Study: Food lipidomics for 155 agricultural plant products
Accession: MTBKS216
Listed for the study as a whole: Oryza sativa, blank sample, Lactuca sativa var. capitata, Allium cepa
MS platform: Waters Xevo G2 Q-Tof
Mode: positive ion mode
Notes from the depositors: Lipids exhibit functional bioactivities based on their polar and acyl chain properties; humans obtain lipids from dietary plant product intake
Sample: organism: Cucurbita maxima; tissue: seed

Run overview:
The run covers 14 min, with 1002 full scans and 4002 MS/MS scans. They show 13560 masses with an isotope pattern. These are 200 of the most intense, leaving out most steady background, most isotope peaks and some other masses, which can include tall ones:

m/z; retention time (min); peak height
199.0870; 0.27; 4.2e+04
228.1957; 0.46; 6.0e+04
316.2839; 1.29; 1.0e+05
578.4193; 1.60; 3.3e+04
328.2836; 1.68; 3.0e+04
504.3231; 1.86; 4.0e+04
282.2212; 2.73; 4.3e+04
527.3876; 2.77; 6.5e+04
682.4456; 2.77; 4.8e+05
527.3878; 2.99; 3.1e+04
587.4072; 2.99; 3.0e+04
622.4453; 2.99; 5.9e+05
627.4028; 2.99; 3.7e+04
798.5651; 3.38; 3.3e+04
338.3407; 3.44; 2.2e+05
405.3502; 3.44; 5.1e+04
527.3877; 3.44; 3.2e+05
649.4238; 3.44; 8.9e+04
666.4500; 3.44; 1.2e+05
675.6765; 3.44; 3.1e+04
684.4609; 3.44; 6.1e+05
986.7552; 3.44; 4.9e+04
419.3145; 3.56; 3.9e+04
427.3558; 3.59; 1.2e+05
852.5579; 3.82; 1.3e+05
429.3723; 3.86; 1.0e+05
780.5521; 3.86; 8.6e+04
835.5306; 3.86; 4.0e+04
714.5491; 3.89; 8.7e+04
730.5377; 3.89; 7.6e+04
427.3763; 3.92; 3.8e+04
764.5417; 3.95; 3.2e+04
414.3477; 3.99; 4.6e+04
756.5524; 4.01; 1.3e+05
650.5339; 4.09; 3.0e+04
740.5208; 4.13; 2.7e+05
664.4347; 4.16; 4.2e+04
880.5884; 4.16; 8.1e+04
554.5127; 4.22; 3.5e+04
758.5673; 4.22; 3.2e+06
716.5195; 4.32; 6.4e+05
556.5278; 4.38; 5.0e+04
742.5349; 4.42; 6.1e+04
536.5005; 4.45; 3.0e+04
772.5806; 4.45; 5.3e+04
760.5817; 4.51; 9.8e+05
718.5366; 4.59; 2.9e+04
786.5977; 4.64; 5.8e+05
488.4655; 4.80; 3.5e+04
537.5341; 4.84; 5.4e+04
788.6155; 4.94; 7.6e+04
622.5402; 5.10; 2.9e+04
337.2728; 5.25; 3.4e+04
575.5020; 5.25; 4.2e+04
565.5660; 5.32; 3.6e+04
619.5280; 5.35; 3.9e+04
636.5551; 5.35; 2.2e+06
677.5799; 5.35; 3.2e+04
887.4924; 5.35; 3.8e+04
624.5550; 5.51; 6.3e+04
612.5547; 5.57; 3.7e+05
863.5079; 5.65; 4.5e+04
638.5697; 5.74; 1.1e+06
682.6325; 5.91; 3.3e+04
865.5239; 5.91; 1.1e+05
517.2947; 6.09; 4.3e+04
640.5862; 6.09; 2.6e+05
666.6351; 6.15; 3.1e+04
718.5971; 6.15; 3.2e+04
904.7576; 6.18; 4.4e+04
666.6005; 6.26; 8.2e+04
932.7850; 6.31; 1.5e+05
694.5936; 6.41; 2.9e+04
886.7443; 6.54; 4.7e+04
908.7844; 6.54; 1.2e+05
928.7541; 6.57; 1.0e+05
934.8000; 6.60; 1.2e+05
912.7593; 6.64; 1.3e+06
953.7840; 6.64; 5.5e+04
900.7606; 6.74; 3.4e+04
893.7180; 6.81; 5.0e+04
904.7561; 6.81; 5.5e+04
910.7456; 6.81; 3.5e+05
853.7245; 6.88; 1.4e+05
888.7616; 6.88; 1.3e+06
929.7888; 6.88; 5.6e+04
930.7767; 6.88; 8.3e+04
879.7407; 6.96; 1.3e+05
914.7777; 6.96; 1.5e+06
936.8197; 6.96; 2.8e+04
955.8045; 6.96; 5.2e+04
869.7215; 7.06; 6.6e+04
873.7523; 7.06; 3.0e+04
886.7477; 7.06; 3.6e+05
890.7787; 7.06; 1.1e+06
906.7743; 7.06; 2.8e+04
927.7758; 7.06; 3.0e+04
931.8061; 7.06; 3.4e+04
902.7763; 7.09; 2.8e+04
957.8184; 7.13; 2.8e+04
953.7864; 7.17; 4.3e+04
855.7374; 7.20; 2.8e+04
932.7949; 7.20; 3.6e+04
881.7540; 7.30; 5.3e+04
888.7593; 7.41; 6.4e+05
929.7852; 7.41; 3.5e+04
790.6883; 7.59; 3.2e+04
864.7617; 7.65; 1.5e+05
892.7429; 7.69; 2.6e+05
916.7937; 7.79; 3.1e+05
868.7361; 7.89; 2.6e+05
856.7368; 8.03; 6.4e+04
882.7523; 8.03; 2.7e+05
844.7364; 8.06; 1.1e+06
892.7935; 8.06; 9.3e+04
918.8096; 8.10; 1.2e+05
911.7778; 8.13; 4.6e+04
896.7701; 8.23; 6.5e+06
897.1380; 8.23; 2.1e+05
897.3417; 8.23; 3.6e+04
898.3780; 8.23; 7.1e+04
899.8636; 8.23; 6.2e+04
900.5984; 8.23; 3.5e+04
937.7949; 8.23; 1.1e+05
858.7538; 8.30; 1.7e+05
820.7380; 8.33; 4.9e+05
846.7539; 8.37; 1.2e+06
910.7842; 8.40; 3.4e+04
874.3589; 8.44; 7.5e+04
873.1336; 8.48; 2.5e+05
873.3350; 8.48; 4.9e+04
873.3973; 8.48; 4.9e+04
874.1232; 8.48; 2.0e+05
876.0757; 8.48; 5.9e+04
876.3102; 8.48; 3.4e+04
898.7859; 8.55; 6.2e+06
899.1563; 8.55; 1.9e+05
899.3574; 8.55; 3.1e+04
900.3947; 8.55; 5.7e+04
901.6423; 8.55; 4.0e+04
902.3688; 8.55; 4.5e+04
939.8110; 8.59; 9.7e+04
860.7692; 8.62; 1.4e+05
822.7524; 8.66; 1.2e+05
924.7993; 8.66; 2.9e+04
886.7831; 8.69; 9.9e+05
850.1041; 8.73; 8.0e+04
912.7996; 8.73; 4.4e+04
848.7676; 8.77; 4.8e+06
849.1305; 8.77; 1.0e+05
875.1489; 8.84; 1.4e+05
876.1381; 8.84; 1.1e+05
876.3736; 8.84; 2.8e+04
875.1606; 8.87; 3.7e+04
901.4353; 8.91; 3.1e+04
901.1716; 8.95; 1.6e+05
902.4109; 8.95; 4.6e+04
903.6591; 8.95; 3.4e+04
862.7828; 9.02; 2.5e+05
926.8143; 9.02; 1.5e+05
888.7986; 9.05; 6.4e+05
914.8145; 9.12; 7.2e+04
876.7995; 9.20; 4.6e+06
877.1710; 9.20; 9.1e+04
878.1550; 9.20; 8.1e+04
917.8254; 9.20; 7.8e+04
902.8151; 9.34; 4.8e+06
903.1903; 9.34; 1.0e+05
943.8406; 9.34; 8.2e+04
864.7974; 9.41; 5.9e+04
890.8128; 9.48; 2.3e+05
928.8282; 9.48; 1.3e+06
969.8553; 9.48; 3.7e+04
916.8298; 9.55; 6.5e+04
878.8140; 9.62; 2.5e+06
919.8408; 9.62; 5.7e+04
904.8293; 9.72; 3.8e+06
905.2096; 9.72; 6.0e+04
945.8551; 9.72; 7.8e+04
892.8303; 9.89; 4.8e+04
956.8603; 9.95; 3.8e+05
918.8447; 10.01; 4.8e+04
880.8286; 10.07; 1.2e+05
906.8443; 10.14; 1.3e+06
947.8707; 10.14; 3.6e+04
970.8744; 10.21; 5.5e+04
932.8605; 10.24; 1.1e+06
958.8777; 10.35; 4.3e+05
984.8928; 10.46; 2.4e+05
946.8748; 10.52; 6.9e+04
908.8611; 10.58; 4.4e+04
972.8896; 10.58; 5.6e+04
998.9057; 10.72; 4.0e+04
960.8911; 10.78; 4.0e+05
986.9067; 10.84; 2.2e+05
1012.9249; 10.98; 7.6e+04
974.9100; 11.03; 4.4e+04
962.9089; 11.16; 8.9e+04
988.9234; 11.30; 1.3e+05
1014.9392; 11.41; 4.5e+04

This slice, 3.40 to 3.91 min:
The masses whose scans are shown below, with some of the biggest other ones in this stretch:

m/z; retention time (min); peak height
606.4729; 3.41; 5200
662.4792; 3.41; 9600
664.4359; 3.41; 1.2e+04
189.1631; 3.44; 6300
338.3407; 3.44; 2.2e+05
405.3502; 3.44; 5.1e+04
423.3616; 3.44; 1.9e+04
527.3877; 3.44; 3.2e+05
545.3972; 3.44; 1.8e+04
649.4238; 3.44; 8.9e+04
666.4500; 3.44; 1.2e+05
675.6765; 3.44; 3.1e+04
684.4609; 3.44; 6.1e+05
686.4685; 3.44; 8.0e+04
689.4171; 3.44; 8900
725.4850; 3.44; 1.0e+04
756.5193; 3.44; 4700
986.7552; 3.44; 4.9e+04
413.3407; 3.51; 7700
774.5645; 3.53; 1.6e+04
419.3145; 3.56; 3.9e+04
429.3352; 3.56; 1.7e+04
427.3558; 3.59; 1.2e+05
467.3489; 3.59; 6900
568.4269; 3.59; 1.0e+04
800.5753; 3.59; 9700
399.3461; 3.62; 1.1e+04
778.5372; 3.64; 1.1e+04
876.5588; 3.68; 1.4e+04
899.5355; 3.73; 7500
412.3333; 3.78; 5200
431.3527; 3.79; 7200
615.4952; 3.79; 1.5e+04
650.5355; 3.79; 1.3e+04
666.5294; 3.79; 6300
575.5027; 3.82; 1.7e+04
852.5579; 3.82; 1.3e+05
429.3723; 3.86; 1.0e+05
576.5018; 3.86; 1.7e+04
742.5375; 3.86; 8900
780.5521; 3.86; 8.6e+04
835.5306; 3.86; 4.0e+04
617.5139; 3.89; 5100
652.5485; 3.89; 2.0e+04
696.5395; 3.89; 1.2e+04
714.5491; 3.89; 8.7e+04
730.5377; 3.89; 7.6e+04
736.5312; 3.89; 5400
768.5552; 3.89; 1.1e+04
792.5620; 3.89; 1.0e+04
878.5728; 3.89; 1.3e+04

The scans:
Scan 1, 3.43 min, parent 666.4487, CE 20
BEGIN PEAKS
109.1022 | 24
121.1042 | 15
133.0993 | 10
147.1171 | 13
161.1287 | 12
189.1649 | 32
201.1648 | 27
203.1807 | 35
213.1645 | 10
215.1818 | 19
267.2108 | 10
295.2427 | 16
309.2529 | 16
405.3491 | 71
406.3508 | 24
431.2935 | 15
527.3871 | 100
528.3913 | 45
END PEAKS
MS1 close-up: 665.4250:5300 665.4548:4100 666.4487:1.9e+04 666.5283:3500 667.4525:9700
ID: Assigned ions: 527.3871 C37H51O2+, 405.3491 C30H45+, 203.1807 C15H23+, 189.1649 C14H21+. Ion C44H60NO4+, likely [M+NH4]+ of C44H56O4; structure open. (p = 0.97).
Chance of each structure for C44H56O4 [M+NH4]+:
- 3,29-O-Dibenzoyloxykarounidiol, CC1(COC(=O)c2ccccc2)CCC2(C)CCC3(C)C4=CCC5C(C)(CCC(OC(=O)c6ccccc6)C5(C)C)C4=CCC3(C)C2C1: 27%
- CC(C)=CCCC(COC(=O)c1ccccc1)C1CCC2(C)C3=CCC4C(C)(C)C(OC(=O)c5ccccc5)CCC45CC35CCC12C: 13%
- not listed: 60%

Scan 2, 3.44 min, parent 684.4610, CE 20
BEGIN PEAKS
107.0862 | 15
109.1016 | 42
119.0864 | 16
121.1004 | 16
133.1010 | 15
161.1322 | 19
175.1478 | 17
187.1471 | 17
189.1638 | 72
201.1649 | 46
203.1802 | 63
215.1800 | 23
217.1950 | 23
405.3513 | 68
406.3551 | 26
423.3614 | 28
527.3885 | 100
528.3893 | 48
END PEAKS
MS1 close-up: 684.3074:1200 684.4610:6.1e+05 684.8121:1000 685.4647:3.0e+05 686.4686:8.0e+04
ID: Composition C44H62NO5+; not identified further. (p = 0.98)

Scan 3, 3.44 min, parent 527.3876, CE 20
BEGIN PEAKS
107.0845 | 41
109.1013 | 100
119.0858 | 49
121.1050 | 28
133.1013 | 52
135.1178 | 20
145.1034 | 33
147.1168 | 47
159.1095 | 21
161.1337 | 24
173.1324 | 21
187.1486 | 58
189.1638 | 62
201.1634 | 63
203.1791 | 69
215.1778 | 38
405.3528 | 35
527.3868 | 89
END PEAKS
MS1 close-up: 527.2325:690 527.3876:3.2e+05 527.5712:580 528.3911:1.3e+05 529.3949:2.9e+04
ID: Elutes with scan 2, which has this ion among its fragments, so it may be a piece broken off in the ion source. Without that clue: Small ions: 161.1337 C12H17+, 147.1168 C11H15+, 133.1013 C10H13+, 119.0858 C9H11+, 109.1013 C8H13+.

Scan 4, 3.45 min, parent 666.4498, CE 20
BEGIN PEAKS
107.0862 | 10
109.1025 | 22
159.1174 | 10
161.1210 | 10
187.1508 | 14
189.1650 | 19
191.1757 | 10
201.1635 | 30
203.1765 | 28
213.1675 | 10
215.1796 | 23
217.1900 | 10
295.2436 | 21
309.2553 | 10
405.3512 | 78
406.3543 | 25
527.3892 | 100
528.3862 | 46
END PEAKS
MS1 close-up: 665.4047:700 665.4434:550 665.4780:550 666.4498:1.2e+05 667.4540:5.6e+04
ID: Assigned product ions: 528.3862 C36H50NO2+, 527.3892 C37H51O2+, 405.3512 C30H45+. Composition C44H60NO4+; not identified further. (p = 0.98)

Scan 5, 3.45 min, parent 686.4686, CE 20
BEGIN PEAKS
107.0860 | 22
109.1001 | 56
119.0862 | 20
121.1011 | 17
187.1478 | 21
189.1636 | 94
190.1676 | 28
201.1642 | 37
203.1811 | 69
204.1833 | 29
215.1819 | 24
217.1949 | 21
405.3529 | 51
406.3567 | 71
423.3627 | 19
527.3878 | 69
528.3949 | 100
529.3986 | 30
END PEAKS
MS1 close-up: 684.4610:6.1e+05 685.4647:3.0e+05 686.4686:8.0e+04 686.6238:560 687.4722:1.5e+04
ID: Ion C44H62NO5+, likely [M+NH4]+ of C44H58O5; structure open. The selected precursor is its M+2 isotope peak. (p = 0.80)

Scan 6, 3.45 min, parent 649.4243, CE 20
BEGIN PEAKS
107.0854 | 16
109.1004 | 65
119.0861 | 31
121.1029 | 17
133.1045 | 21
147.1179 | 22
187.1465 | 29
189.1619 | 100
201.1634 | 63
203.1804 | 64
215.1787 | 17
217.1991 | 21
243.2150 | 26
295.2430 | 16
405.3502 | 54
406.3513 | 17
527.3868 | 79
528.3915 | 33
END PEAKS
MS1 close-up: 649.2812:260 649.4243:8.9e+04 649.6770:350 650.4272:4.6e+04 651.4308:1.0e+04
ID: Comes out with scan 1, and the two masses fit one molecule, C44H56O4, as [M+NH4]+ there and [M+H]+ here. The ion is then C44H57O4+.

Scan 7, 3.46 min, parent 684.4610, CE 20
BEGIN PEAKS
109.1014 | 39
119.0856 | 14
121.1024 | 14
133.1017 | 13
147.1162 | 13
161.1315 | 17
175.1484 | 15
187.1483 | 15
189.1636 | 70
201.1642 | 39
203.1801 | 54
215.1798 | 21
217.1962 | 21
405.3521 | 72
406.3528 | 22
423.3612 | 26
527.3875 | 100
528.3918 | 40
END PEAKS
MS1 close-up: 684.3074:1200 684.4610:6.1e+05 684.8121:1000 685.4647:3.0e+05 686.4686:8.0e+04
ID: Ion C44H62NO5+, likely [M+NH4]+ of C44H58O5; structure open. (p = 0.98).
Chance of each structure for C44H58O5 [M+NH4]+:
- 3,29-Dibenzoyl Rarounitriol, CC1(COC(=O)c2ccccc2)CCC2(C)CCC3(C)C4=C(CCC3(C)C2C1)C1(C)CCC(OC(=O)c2ccccc2)C(C)(C)C1CC4O: 44%
- not listed: 56%

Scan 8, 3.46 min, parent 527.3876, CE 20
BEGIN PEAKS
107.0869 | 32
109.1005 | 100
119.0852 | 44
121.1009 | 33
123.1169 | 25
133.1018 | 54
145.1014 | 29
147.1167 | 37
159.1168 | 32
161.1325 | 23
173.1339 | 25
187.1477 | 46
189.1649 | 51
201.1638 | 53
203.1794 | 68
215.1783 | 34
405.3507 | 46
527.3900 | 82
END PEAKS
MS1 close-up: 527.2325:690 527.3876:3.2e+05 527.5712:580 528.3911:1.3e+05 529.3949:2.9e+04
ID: Appears at about the same time as scan 7, which has this ion among its fragments, so it may be a piece broken off in the ion source. From this scan alone: Assigned product ions: 203.1794 C15H23+, 109.1005 C8H13+. Level 4: C37H51O2+.

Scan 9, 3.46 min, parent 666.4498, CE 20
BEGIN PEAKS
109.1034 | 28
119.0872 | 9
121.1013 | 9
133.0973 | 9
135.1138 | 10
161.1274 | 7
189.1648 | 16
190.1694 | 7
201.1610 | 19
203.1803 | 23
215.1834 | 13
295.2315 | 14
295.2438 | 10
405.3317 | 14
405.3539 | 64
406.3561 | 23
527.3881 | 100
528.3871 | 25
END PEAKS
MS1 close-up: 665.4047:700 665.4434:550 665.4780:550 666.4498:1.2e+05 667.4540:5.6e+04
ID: Fragment formulas: 528.3871 C36H50NO2+, 527.3881 C37H51O2+, 405.3539 C30H45+. Composition C44H60NO4+; not identified further. (p = 0.98)

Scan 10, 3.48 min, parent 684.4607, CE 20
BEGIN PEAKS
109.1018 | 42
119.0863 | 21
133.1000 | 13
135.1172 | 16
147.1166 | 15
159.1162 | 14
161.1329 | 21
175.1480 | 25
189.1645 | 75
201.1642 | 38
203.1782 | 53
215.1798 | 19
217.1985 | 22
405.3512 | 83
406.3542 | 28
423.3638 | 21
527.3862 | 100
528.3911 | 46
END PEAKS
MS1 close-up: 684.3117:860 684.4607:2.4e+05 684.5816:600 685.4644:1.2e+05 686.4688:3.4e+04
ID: Composition C44H62NO5+; not identified further. (p = 0.98)

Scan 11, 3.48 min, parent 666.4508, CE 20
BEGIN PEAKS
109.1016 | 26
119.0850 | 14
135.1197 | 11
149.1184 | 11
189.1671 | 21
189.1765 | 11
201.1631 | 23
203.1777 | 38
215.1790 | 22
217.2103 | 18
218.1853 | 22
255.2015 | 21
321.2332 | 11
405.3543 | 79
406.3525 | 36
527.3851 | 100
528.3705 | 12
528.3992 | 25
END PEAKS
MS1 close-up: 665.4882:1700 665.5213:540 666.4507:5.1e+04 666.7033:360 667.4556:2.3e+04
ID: Composition C44H60NO4+; not identified further. This ion alone may not settle the call. (p = 0.96)

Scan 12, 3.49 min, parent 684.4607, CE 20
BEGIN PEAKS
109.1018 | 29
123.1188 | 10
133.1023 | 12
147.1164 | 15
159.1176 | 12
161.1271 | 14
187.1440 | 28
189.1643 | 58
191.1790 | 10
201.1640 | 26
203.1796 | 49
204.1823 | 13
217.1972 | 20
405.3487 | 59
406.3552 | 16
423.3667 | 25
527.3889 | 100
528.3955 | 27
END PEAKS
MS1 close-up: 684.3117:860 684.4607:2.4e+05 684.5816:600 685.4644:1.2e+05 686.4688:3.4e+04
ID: Ion C44H62NO5+, likely [M+NH4]+ of C44H58O5; structure open. (p = 0.97).
Chance of each structure for C44H58O5 [M+NH4]+:
- 3,29-Dibenzoyl Rarounitriol, CC1(COC(=O)c2ccccc2)CCC2(C)CCC3(C)C4=C(CCC3(C)C2C1)C1(C)CCC(OC(=O)c2ccccc2)C(C)(C)C1CC4O: 44%
- not listed: 56%

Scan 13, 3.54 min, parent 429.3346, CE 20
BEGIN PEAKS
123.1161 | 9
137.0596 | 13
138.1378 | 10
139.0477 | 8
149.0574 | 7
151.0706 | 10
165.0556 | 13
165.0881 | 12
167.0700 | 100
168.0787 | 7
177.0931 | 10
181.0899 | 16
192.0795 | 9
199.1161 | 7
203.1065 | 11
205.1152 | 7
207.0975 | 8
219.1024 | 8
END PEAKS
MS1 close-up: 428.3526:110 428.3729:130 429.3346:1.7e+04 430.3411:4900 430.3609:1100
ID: Tentative composition C28H45O3+. The call may need more than this one scan. (p = 0.67)

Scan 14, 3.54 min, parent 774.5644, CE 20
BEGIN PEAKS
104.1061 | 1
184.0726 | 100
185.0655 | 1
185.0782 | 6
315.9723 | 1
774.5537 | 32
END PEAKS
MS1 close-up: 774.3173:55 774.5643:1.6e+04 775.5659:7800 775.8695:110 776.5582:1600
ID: Likely the lipid PC 34:2;O (C42H80NO9P, [M+H]+). (p = 0.83)

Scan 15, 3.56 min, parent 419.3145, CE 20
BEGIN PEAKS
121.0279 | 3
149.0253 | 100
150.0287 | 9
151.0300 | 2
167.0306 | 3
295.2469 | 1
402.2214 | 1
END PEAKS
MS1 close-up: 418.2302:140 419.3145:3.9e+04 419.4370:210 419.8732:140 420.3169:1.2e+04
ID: Composition C26H43O4+; not identified further. Some main peaks are unassigned, so the spectrum may be mixed.

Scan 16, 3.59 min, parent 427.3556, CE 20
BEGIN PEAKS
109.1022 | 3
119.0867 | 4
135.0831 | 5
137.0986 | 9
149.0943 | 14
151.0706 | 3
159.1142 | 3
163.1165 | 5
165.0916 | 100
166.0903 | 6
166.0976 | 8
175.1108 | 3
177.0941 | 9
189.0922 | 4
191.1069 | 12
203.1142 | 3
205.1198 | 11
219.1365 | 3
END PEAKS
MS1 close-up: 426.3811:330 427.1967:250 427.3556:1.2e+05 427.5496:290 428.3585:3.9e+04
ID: Composition C29H47O2+; not identified further. A better scan would help confirm this. (p = 0.91).
Chance of each structure for C29H46O2 [M+H]+:
- CC(C)=CCCC(C)=CCCC(C)CCCC1(C)CCc2c(C)c(O)c(C)c(C)c2O1: 7%
- CC(C)=CCCC(C)CCCC(C)=CCCC1(C)CCc2c(C)c(O)c(C)c(C)c2O1 (in silico): 3%
- C=CC(C(C)CCC=C(C)CCCC(C)C)C1(C)CCc2c(C)c(O)c(C)c(C)c2O1: 3%
- not listed: 87%

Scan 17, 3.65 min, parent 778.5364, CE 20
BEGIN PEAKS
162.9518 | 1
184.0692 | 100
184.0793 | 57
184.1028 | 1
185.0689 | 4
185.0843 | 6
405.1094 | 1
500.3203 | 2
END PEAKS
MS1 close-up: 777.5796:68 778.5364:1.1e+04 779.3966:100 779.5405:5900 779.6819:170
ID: Composition C44H77NO8P+; not identified further. A better scan would help confirm this.

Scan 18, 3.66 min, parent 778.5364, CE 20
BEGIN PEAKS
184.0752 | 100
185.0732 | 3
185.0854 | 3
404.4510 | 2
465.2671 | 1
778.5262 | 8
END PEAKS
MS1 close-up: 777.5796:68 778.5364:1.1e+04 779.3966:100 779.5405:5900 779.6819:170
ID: Level 3: PC 36:6 | C44H76NO8P | [M+H]+. Sum composition; the individual chains are not resolved.

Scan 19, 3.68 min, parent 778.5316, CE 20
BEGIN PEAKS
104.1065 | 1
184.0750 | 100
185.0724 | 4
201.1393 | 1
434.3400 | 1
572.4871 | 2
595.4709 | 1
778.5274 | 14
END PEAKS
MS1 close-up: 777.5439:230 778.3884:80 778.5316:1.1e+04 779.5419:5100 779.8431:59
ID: [M+H]+ of PC 36:6, C44H76NO8P (rule-based lipid annotation).

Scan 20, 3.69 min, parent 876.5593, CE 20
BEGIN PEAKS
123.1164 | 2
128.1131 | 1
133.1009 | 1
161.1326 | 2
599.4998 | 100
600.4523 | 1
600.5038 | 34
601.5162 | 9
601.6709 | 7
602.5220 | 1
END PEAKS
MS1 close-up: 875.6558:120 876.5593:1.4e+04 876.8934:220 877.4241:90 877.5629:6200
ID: Level 3: PI 36:4 | C45H79O13P | [M+NH4]+.

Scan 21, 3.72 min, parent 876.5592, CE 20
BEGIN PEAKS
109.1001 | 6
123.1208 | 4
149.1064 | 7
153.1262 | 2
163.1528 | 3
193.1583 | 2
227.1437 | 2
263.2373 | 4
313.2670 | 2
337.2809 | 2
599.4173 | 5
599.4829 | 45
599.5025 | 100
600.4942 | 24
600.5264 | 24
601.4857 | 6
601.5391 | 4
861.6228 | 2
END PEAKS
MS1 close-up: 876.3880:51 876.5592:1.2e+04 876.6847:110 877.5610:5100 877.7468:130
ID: Fragments: 599.5025 C39H67O4+, 109.1001 C8H13+. Composition C45H83NO13P+; not identified further. (p = 0.95) Class: Glycerophospholipids.

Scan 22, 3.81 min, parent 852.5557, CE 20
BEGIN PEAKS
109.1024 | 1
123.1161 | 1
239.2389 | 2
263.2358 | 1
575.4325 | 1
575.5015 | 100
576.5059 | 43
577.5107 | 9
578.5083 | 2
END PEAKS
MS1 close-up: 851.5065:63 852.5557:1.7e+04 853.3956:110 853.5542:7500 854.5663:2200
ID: Fragments are those of a phosphatidylinositol. Mass fits PI 34:2, C43H79O13P, as [M+NH4]+.

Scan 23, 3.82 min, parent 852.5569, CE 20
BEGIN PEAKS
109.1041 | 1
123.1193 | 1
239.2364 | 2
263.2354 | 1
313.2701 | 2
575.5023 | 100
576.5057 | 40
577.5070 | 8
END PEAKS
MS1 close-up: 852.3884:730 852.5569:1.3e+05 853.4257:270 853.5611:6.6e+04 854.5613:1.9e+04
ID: Lipid: PI 34:2 (C43H79O13P, [M+NH4]+).

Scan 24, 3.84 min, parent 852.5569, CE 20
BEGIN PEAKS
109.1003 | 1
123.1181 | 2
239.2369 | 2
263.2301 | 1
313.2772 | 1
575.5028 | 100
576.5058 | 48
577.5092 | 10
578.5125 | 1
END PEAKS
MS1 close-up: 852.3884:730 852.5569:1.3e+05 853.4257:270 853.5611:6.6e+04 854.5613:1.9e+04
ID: Fragments are those of a phosphatidylinositol. Mass fits PI 34:2, C43H79O13P, as [M+NH4]+.

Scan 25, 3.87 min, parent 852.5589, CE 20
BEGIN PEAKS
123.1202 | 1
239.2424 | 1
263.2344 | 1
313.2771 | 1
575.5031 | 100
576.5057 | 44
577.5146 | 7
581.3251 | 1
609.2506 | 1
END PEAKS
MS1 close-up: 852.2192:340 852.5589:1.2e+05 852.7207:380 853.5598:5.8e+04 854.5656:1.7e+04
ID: phosphatidylinositol; PI 34:2; C43H79O13P; [M+NH4]+.

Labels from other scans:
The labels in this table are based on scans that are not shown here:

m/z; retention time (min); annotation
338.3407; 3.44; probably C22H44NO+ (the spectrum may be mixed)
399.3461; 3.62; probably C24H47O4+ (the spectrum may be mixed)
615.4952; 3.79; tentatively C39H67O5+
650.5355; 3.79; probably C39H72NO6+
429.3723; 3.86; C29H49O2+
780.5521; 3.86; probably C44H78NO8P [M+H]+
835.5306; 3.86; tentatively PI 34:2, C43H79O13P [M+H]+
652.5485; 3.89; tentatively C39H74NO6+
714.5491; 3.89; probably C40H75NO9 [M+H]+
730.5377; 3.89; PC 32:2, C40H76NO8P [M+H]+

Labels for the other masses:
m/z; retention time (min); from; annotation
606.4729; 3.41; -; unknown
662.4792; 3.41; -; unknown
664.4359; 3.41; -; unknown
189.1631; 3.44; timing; probably an in-source fragment of the molecule that gives 684.4609 (C44H58O5)
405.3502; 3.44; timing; probably an in-source fragment of the molecule that gives 684.4609 (C44H58O5)
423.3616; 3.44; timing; probably an in-source fragment of the molecule that gives 684.4609 (C44H58O5)
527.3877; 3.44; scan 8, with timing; C37H51O2+, probably an in-source fragment of the molecule that gives 684.4609 (C44H58O5)
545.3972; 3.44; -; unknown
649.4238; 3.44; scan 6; probably C44H57O4+
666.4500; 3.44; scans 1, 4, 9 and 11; probably C44H56O4 [M+NH4]+
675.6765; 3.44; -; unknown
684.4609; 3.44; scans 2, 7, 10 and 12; probably C44H58O5 [M+NH4]+
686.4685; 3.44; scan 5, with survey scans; probably an isotope peak of 684.4609
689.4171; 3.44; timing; probably [M+Na]+ of the molecule that gives 684.4609 (C44H58O5)
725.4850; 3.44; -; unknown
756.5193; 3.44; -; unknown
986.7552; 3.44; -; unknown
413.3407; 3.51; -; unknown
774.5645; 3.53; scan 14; likely PC 34:2;O, C42H80NO9P [M+H]+
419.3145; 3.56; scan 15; probably C26H43O4+ (the spectrum may be mixed)
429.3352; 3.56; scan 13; tentatively C28H45O3+
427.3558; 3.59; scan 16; probably C29H47O2+
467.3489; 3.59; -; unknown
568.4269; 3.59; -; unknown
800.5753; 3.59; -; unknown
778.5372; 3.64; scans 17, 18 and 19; PC 36:6, C44H76NO8P [M+H]+
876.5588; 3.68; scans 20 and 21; PI 36:4, C45H79O13P [M+NH4]+
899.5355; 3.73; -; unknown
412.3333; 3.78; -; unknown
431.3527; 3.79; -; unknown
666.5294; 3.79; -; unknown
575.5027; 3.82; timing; probably an in-source fragment of the molecule that gives 852.5579 (PI 34:2)
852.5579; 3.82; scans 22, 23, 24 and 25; PI 34:2, C43H79O13P [M+NH4]+
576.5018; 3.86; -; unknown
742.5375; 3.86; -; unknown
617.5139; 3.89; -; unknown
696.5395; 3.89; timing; probably [M+H-H2O]+ of the molecule that gives 714.5491 (C40H75NO9)
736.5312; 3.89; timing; probably [M+Na]+ of the molecule that gives 714.5491 (C40H75NO9)
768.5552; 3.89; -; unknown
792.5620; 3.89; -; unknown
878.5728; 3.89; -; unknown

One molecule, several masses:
- At 3.44 min, 6 masses probably come from one molecule, C44H58O5: 684.4609 [M+NH4]+, 689.4171 [M+Na]+, 189.1631 fragment, 405.3502 fragment, 423.3616 fragment and 527.3877 fragment.
- At 3.82 min, 2 masses probably come from one molecule, PI 34:2 (C43H79O13P): 852.5579 [M+NH4]+ and 575.5027 fragment.
- At 3.89 min, 3 masses probably come from one molecule, C40H75NO9: 714.5491 [M+H]+, 736.5312 [M+Na]+ and 696.5395 [M+H-H2O]+.